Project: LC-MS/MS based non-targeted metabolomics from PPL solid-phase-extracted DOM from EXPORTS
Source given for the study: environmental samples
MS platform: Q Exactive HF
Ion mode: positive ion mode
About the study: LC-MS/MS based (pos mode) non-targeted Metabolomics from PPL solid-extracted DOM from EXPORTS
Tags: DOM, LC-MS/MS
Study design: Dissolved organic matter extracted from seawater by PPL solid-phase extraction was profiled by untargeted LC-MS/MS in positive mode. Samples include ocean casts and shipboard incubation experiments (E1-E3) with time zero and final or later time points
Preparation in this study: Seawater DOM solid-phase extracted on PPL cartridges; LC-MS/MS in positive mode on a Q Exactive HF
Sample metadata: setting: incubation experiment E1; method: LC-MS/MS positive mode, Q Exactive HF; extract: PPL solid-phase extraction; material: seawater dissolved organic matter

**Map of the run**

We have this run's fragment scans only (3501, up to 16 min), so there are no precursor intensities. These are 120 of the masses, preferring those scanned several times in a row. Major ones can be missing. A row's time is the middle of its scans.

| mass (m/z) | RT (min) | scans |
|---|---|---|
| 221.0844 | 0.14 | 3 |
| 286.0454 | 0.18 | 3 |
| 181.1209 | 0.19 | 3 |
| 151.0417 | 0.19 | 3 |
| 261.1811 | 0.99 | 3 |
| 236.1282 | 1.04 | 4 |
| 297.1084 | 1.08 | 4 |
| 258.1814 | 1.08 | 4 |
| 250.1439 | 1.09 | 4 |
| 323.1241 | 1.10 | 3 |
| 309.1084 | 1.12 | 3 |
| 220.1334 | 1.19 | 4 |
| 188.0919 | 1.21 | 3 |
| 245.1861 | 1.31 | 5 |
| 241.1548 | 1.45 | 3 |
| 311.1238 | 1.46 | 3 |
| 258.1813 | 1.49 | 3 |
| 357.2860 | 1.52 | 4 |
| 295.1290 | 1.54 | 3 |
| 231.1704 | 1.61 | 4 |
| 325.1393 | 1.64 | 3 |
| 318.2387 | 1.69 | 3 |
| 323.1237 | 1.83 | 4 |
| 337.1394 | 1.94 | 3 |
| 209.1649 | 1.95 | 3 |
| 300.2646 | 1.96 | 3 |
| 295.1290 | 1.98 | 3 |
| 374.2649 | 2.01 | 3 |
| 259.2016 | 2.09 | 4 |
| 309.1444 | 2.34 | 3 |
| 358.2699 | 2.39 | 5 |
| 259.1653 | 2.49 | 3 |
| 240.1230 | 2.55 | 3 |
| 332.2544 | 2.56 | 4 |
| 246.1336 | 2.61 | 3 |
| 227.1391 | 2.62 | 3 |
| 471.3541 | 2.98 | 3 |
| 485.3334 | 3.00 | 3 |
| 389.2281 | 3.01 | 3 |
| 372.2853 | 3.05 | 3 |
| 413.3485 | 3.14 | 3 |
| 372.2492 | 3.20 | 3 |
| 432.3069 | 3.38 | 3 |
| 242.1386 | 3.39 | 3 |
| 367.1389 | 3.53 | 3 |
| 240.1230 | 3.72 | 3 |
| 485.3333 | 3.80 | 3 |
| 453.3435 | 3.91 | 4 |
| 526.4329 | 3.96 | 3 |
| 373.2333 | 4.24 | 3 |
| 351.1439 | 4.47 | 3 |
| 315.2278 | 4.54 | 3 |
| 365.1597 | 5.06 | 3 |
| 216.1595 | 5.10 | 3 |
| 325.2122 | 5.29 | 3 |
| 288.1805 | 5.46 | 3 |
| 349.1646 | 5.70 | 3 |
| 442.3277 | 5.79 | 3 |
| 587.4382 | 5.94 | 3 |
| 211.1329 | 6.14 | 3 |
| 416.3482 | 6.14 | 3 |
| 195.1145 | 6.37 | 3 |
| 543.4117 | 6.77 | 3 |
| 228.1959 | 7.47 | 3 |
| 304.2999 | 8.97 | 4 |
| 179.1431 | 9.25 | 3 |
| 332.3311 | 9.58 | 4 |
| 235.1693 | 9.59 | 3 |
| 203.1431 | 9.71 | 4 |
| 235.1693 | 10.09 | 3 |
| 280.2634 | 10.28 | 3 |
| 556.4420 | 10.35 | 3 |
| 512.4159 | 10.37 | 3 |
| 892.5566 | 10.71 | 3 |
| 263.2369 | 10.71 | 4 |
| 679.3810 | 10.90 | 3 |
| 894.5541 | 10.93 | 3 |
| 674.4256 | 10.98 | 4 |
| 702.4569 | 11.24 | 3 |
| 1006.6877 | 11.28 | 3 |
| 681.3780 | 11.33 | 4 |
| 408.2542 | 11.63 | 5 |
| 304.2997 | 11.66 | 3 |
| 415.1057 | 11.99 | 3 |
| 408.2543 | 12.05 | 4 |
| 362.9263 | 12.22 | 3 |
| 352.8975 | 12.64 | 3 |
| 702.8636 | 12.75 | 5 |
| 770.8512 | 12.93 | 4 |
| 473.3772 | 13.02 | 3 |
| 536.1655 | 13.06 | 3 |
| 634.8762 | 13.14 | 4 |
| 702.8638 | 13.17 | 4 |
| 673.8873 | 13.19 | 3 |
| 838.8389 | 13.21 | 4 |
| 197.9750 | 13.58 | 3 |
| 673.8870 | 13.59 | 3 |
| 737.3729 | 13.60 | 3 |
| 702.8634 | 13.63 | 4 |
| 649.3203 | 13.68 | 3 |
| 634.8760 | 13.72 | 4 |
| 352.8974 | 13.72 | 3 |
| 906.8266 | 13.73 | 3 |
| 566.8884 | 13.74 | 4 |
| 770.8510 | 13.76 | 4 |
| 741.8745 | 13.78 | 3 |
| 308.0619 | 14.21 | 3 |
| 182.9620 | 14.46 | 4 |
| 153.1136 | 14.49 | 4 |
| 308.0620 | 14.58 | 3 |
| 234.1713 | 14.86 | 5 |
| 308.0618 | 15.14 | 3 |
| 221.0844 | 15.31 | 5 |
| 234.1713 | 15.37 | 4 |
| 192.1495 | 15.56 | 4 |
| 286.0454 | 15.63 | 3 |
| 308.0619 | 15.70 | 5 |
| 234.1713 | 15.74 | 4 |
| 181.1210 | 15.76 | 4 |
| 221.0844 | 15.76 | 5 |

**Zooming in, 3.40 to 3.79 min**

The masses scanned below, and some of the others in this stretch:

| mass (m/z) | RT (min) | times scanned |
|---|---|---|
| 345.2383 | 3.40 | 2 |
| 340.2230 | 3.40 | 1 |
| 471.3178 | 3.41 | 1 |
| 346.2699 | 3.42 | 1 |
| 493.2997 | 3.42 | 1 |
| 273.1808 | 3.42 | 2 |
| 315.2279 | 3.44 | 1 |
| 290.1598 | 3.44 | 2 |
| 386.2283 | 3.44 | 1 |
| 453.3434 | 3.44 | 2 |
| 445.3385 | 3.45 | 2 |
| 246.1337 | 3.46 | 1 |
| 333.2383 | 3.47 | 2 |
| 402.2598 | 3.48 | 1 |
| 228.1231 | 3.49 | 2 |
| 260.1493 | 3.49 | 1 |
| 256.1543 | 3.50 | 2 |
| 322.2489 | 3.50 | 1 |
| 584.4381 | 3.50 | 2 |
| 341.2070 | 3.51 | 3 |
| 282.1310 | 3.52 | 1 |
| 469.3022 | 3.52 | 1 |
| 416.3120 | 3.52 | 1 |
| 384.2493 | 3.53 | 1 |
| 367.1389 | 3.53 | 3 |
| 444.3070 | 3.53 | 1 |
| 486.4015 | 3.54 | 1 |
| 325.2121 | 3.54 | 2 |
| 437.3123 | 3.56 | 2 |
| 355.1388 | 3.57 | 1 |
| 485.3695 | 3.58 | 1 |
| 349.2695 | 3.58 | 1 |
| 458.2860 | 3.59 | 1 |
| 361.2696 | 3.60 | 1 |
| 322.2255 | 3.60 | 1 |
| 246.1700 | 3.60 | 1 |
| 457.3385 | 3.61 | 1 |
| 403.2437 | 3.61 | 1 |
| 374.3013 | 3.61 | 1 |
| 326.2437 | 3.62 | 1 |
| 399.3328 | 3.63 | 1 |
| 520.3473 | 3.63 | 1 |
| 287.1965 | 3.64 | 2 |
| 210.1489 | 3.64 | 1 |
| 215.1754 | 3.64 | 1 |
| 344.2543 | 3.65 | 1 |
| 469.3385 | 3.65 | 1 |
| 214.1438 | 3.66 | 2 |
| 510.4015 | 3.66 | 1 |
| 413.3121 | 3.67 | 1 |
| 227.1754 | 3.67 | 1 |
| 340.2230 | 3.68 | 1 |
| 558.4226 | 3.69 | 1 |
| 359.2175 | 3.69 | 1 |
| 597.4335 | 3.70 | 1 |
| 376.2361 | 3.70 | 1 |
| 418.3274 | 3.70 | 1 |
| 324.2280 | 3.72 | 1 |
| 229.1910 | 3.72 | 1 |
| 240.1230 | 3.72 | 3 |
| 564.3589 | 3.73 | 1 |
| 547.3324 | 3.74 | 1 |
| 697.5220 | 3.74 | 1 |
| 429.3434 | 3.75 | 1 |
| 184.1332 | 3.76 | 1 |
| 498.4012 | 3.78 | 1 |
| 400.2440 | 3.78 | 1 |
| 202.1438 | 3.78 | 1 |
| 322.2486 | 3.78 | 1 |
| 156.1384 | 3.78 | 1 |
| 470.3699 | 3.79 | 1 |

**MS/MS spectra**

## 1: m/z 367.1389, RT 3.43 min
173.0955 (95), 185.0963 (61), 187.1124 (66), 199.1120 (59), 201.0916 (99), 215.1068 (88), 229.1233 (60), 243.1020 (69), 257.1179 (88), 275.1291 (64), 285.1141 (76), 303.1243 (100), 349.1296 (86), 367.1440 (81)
Composition C18H23O8+; not identified further. May be an in-source fragment. (p = 1.00)

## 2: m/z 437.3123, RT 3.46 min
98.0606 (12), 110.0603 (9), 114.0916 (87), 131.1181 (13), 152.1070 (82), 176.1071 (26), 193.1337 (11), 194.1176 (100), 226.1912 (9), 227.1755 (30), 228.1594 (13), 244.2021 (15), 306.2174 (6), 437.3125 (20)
Peaks explained: 244.2021 C12H26N3O2+, 227.1755 C12H23N2O2+, 194.1176 C11H16NO2+, 176.1071 C11H14NO+, 152.1070 C9H14NO+, 114.0916 C6H12NO+. C23H41N4O4+; most likely C23H40N4O4 as [M+H]+. No structure assigned. (p = 0.75)

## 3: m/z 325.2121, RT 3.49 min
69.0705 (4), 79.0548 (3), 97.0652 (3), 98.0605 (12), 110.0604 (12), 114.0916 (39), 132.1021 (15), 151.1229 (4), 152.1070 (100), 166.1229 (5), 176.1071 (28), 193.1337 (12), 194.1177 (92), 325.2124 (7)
Assigned product ions: 194.1177 C11H16NO2+, 152.1070 C9H14NO+. Composition C17H29N2O4+; not identified further. (p = 0.99)

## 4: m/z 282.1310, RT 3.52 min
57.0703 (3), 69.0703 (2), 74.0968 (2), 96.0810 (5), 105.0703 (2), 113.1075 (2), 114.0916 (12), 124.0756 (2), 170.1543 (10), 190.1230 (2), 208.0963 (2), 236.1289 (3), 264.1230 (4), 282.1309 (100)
C12H21NNaO5+; most likely C12H21NO5 as [M+Na]+. No structure assigned. This ion alone may not settle the call. (p = 0.92)

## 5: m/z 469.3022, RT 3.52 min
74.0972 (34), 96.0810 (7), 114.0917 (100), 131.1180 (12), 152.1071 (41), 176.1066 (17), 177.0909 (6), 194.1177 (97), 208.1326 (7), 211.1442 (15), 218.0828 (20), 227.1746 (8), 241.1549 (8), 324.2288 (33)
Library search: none. No formula scored well. Fragments with one fitting formula: 152.1071 C9H14NO+, 131.1180 C6H15N2O+, 114.0917 C6H12NO+, 96.0810 C6H10N+.

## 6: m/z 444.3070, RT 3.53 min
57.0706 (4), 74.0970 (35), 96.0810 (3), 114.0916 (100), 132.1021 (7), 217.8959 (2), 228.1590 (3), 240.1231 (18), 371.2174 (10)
C22H42N3O6+; most likely C22H41N3O6 as [M+H]+. No structure assigned. This scan alone may not settle the call. (p = 0.90)

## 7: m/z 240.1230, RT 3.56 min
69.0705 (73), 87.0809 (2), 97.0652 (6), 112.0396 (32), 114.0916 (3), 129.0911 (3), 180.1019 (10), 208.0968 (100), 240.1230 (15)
Assigned ions: 208.0968 C11H14NO3+, 112.0396 C5H6NO2+, 69.0705 C5H9+. Composition C12H18NO4+; not identified further. (p = 0.99)

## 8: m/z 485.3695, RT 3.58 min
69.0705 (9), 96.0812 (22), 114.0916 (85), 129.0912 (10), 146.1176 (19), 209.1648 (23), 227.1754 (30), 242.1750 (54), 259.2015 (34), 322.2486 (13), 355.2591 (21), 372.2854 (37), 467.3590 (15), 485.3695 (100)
Peaks explained: 259.2015 C13H27N2O3+, 242.1750 C13H24NO3+, 114.0916 C6H12NO+. C25H49N4O5+; most likely C25H48N4O5 as [M+H]+. No structure assigned. (p = 1.00). Class: Carboxylic acids and derivatives.
Ranked candidates for C25H48N4O5 [M+H]+:
- 21% COC(=O)CCCCCNC(=O)CCCCCNC(=O)CCCCCNC(=O)CCCCCN (in silico)
- 79% none of these

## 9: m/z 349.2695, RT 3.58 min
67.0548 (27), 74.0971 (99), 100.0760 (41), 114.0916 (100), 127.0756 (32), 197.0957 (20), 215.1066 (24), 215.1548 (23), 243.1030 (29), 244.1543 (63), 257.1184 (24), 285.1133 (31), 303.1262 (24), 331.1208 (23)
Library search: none. No formula scored well. Fragments with one fitting formula: 127.0756 C7H11O2+, 114.0916 C6H12NO+, 100.0760 C5H10NO+, 74.0971 C4H12N+, 67.0548 C5H7+.

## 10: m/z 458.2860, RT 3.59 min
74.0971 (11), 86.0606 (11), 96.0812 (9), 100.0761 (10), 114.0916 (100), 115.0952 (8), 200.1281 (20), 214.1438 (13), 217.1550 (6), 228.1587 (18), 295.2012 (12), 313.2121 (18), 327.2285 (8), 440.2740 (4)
C22H40N3O7+; most likely C22H39N3O7 as [M+H]+. No structure assigned. (p = 0.87)

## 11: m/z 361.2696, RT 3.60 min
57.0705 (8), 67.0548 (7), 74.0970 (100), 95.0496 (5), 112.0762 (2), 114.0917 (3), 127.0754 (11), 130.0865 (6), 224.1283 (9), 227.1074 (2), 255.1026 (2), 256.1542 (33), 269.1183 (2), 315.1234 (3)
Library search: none. No formula scored well. Fragments with one fitting formula: 130.0865 C6H12NO2+, 127.0754 C7H11O2+, 74.0970 C4H12N+, 67.0548 C5H7+.

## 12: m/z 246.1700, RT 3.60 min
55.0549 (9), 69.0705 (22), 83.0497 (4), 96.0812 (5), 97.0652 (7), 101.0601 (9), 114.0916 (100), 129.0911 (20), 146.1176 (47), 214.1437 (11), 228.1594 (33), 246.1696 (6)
Fragment formulas: 228.1594 C12H22NO3+, 146.1176 C7H16NO2+, 114.0916 C6H12NO+. Composition C12H24NO4+; not identified further. (p = 1.00)

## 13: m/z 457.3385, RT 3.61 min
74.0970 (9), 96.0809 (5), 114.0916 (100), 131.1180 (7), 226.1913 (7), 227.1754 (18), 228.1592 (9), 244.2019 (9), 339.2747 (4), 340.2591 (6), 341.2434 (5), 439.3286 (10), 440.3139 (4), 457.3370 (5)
Assigned product ions: 439.3286 C23H43N4O4+, 227.1754 C12H23N2O2+, 114.0916 C6H12NO+. C23H45N4O5+; most likely C23H44N4O5 as [M+H]+. No structure assigned. (p = 0.84)

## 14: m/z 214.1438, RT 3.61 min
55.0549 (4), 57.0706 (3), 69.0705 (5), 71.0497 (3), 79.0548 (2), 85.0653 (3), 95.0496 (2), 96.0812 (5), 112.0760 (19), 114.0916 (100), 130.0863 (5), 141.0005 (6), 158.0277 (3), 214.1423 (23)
Assigned ions: 130.0863 C6H12NO2+, 114.0916 C6H12NO+, 112.0760 C6H10NO+. Level 3: related to the [M+H]+ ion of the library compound, CCCCC(=O)NCCCCCC(=O)O, with -H2 (-2.0157 Da). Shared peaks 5, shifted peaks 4. That gives C11H19NO3 ([M+H]+). Likely change: two fewer hydrogens (one more ring or double bond). Treat the relationship as a lead only.

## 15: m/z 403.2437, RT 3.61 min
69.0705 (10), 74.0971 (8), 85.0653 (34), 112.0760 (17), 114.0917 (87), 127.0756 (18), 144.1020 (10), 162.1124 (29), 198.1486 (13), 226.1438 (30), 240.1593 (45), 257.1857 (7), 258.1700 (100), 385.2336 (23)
Peaks explained: 258.1700 C13H24NO4+, 240.1593 C13H22NO3+, 226.1438 C12H20NO3+, 162.1124 C7H16NO3+, 114.0917 C6H12NO+, 85.0653 C5H9O+. Best ion formula, uncertain: C19H35N2O7+. (p = 0.57)

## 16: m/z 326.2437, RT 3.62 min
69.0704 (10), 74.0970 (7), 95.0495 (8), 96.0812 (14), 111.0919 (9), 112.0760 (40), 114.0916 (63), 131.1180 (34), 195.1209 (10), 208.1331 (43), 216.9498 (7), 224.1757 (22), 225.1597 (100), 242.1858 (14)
Assigned product ions: 225.1597 C12H21N2O2+, 208.1331 C12H18NO2+, 114.0916 C6H12NO+. Best ion formula, uncertain: C17H32N3O3+. (p = 0.79)

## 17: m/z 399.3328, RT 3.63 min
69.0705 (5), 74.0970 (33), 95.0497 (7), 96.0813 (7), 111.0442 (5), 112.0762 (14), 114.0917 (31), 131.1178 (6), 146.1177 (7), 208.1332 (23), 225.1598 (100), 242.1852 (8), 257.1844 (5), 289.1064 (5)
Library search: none. Formula candidates: C21H43N4O3+, score 0.21. Fragments with one fitting formula: 146.1177 C7H16NO2+, 114.0917 C6H12NO+, 112.0762 C6H10NO+, 96.0813 C6H10N+, 74.0970 C4H12N+.

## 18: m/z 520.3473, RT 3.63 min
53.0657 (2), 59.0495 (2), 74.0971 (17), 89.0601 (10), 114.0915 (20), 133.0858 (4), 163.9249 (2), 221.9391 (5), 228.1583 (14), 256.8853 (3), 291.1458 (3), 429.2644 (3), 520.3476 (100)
C25H47N5NaO5+; most likely C25H47N5O5 as [M+Na]+. No structure assigned. This ion alone may not settle the call. (p = 0.81)

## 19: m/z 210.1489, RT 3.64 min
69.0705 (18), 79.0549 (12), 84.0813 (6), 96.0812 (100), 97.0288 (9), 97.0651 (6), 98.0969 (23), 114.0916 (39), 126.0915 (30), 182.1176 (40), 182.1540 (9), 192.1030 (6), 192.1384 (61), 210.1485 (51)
Fragment formulas: 192.1384 C12H18NO+, 182.1176 C10H16NO2+, 126.0915 C7H12NO+, 114.0916 C6H12NO+, 98.0969 C6H12N+, 96.0812 C6H10N+. Composition C12H20NO2+; not identified further. (p = 1.00)

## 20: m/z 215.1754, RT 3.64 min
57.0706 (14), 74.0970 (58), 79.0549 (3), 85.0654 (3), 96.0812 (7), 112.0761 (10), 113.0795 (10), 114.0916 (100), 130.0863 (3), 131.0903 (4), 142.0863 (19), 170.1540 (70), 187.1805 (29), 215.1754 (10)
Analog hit: C5:0 Cadaverine | CCCCC(=O)NCCCCCN | [M+H]+ | delta +27.9949 | +CO. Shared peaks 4, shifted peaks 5. So [M+H]+ of C11H22N2O2. The link is tentative.

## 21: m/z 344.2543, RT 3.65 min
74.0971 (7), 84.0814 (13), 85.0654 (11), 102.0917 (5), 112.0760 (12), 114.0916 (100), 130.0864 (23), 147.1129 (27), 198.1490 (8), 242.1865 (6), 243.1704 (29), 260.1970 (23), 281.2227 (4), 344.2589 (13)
Assigned ions: 260.1970 C12H26N3O3+, 243.1704 C12H23N2O3+, 147.1129 C6H15N2O2+, 130.0864 C6H12NO2+, 114.0916 C6H12NO+, 84.0814 C5H10N+. C17H34N3O4+; most likely C17H33N3O4 as [M+H]+. No structure assigned. (p = 0.98)

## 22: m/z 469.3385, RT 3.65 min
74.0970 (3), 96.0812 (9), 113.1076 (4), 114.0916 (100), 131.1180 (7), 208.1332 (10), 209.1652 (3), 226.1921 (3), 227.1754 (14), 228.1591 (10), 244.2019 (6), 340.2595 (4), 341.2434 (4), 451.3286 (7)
Assigned product ions: 227.1754 C12H23N2O2+, 114.0916 C6H12NO+. C24H45N4O5+; most likely C24H44N4O5 as [M+H]+. No structure assigned. (p = 0.94). Class: Fatty Acyls.
Ranked candidates for C24H44N4O5 [M+H]+:
- 12% CC(=O)CCCC(=O)NCCCCCC(=O)NCCCCCC(=O)NCCCCCC(N)=O (in silico)
- 88% none of these

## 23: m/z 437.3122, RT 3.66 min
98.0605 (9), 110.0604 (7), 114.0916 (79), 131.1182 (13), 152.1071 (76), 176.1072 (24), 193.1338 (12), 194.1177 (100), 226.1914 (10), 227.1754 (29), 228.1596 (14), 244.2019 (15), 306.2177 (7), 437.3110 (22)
Assigned product ions: 227.1754 C12H23N2O2+, 194.1177 C11H16NO2+, 152.1071 C9H14NO+, 114.0916 C6H12NO+. Best ion formula, uncertain: C23H41N4O4+. (p = 0.87)

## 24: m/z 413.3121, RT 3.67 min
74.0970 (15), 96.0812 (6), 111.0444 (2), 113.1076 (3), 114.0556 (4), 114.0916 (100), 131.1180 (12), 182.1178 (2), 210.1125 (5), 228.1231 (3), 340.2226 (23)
Best ion formula, uncertain: C21H41N4O4+. This ion alone may not settle the call. (p = 0.66)

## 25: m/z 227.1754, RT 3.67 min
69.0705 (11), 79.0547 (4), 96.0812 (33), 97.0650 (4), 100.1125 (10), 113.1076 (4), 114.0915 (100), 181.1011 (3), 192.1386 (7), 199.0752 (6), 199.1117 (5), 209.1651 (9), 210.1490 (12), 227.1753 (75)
Assigned ions: 210.1490 C12H20NO2+, 114.0915 C6H12NO+, 96.0812 C6H10N+. Composition C12H23N2O2+; not identified further. May be an in-source fragment. (p = 1.00)

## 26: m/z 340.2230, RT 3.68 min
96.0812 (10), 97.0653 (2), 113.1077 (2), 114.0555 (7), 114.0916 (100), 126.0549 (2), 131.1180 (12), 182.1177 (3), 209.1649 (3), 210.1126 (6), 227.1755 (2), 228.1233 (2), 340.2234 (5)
Fragment formulas: 210.1126 C11H16NO3+, 131.1180 C6H15N2O+, 114.0916 C6H12NO+, 114.0555 C5H8NO2+, 96.0812 C6H10N+. Composition C17H30N3O4+; not identified further. (p = 0.91)

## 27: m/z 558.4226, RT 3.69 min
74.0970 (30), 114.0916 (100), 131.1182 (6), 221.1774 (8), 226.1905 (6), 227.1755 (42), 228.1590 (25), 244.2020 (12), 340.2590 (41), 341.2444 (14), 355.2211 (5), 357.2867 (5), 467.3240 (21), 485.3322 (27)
Fragment formulas: 341.2444 C18H33N2O4+, 227.1755 C12H23N2O2+, 114.0916 C6H12NO+, 74.0970 C4H12N+. Best ion formula, uncertain: C28H56N5O6+. (p = 0.55).
Ranked candidates for C28H52N4O6 [M+NH4]+:
- 13% CC(C)(C)OC(=O)CCCCC(=O)NCCCCCC(=O)NCCCCCC(=O)NCCCCCC(N)=O (in silico)
- 87% none of these

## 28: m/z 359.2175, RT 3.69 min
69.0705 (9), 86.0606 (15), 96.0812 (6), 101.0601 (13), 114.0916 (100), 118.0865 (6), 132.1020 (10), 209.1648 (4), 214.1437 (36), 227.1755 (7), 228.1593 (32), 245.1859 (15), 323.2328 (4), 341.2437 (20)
Peaks explained: 245.1859 C12H25N2O3+, 228.1593 C12H22NO3+, 214.1437 C11H20NO3+, 114.0916 C6H12NO+. C17H31N2O6+; most likely C17H30N2O6 as [M+H]+. No structure assigned. (p = 0.97) Class: Carboxylic acids and derivatives.

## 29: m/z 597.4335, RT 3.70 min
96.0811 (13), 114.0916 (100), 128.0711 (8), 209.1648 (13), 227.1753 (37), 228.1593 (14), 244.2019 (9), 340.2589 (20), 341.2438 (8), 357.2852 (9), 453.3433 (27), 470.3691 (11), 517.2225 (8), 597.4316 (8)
Assigned product ions: 227.1753 C12H23N2O2+, 114.0916 C6H12NO+. C30H57N6O6+; most likely C30H56N6O6 as [M+H]+. No structure assigned. (p = 0.88).
Ranked candidates for C30H56N6O6 [M+H]+:
- 19% NC(=O)CCCCCNC(=O)CCCCCNC(=O)CCCCCNC(=O)CCCCCNC(=O)CCCCC(N)=O (in silico)
- 81% none of these

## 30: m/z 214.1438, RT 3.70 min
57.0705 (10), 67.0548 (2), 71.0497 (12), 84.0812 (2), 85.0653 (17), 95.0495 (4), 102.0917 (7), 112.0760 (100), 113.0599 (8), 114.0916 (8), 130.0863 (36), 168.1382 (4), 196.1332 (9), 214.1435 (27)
Fragment formulas: 130.0863 C6H12NO2+, 112.0760 C6H10NO+, 85.0653 C5H9O+. Composition C11H20NO3+; not identified further. (p = 1.00)

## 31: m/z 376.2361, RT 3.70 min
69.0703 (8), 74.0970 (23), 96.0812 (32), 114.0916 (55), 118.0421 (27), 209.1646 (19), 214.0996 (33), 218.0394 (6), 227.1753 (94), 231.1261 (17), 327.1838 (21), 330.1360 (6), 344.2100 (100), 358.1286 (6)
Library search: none. No formula scored well. Precursor loses CH4O to 344.2100. Fragments with one fitting formula: 114.0916 C6H12NO+, 96.0812 C6H10N+, 74.0970 C4H12N+, 69.0703 C5H9+.

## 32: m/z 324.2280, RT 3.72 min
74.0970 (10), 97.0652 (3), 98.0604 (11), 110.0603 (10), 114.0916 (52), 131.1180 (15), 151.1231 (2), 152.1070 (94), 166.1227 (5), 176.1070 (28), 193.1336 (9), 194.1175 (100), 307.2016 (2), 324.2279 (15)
Assigned product ions: 194.1175 C11H16NO2+, 152.1070 C9H14NO+. Composition C17H30N3O3+; not identified further. (p = 1.00)

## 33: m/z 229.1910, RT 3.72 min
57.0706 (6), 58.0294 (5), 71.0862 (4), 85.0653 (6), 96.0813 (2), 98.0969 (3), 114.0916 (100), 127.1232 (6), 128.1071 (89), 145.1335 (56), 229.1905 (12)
Assigned ions: 128.1071 C7H14NO+, 114.0916 C6H12NO+. C12H25N2O2+; most likely C12H24N2O2 as [M+H]+. No structure assigned. (p = 0.99)

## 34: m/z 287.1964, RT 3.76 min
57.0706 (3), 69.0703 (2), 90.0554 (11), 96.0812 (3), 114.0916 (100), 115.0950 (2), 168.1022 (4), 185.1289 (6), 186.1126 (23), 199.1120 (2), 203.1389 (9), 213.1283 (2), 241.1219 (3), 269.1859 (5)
C14H27N2O4+; most likely C14H26N2O4 as [M+H]+. No structure assigned. (p = 0.99) Class: Fatty Acyls.

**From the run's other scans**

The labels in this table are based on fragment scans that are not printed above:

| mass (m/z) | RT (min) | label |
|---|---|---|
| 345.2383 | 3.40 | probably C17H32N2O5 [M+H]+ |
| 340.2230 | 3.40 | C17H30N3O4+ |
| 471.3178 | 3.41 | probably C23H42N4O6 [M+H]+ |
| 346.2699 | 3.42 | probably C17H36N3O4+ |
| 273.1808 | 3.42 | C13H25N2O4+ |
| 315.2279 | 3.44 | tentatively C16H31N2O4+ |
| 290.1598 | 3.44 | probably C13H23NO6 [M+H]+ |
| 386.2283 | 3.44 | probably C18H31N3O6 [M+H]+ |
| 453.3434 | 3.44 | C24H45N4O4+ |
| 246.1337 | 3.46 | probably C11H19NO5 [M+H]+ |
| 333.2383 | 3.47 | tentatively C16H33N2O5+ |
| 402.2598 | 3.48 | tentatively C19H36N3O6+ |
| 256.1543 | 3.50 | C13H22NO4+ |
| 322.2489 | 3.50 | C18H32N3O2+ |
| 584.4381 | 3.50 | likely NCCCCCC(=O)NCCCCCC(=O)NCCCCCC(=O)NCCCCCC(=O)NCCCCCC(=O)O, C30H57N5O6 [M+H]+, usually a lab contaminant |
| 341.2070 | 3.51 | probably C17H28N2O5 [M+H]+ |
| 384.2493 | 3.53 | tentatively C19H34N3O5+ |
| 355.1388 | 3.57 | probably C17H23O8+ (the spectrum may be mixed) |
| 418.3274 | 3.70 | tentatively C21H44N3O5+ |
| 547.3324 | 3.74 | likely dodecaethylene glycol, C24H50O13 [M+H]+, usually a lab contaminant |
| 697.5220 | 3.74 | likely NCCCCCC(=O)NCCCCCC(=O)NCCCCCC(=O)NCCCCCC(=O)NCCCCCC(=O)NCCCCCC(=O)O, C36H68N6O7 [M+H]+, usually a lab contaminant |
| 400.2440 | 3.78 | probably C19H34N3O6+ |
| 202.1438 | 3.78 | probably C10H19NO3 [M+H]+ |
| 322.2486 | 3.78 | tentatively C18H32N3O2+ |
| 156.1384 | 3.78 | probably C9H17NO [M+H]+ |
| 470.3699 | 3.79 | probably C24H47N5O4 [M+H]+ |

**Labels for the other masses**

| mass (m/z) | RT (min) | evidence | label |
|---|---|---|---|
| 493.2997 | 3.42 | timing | probably [M+Na]+ of the molecule that gives 471.3178 (C23H42N4O6) |
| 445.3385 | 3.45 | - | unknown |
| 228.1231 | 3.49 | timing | probably [M+H-H2O]+ of the molecule that gives 246.1337 (C11H19NO5) |
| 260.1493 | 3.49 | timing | probably [M+H]+ of the molecule that gives 282.1310 (C12H21NO5) |
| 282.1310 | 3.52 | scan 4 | probably C12H21NO5 [M+Na]+ |
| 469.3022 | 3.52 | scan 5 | unknown |
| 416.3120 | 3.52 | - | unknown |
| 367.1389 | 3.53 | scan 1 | C18H23O8+ |
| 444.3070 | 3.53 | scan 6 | probably C22H41N3O6 [M+H]+ |
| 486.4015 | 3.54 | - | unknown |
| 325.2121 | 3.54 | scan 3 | C17H29N2O4+ |
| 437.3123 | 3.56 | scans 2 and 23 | probably C23H40N4O4 [M+H]+ |
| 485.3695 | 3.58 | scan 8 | probably C25H48N4O5 [M+H]+ |
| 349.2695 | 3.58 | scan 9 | unknown |
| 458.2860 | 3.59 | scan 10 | probably C22H39N3O7 [M+H]+ |
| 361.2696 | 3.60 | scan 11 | unknown |
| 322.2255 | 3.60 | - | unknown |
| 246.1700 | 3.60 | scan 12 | C12H24NO4+ |
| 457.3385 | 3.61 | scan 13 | probably C23H44N4O5 [M+H]+ |
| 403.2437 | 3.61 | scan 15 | tentatively C19H35N2O7+ |
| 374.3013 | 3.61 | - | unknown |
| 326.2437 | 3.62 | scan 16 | tentatively C17H32N3O3+ |
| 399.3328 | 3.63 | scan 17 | unknown |
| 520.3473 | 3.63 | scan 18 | probably C25H47N5O5 [M+Na]+ |
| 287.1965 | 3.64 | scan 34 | probably C14H26N2O4 [M+H]+ |
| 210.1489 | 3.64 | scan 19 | C12H20NO2+ |
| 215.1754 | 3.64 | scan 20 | probably C11H22N2O2 [M+H]+ |
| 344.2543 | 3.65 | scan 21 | probably C17H33N3O4 [M+H]+ |
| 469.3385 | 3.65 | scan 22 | probably C24H44N4O5 [M+H]+ |
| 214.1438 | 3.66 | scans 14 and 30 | probably C11H19NO3 [M+H]+ |
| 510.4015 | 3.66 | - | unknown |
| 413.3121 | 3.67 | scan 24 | tentatively C21H41N4O4+ |
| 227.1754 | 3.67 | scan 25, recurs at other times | C12H23N2O2+ (perhaps background, or a peak's tail) |
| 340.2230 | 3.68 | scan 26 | C17H30N3O4+ |
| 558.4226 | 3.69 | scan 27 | tentatively C28H56N5O6+ |
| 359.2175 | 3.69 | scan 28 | probably C17H30N2O6 [M+H]+ |
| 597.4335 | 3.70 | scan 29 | probably C30H56N6O6 [M+H]+ |
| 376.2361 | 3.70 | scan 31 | unknown |
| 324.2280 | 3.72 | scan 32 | C17H30N3O3+ |
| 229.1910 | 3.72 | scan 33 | probably C12H24N2O2 [M+H]+ |
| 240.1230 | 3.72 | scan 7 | C12H18NO4+ |
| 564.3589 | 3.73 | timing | probably [M+NH4]+ of the molecule that gives 547.3324 (likely dodecaethylene glycol), usually a lab contaminant |
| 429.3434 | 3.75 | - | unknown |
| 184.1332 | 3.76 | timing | probably [M+H-H2O]+ of the molecule that gives 202.1438 (C10H19NO3) |
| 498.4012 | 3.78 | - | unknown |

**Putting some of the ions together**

- At 3.41 min, 2 masses probably come from one molecule, C23H42N4O6: 471.3178 [M+H]+ and 493.2997 [M+Na]+.
- At 3.46 min, 2 masses probably come from one molecule, C11H19NO5: 246.1337 [M+H]+ and 228.1231 [M+H-H2O]+.
- At 3.52 min, 2 masses probably come from one molecule, C12H21NO5: 282.1310 [M+Na]+ and 260.1493 [M+H]+.
- At 3.74 min, 2 masses probably come from one molecule, likely dodecaethylene glycol (C24H50O13), usually a lab contaminant: 547.3324 [M+H]+ and 564.3589 [M+NH4]+.
- At 3.78 min, 2 masses probably come from one molecule, C10H19NO3: 202.1438 [M+H]+ and 184.1332 [M+H-H2O]+.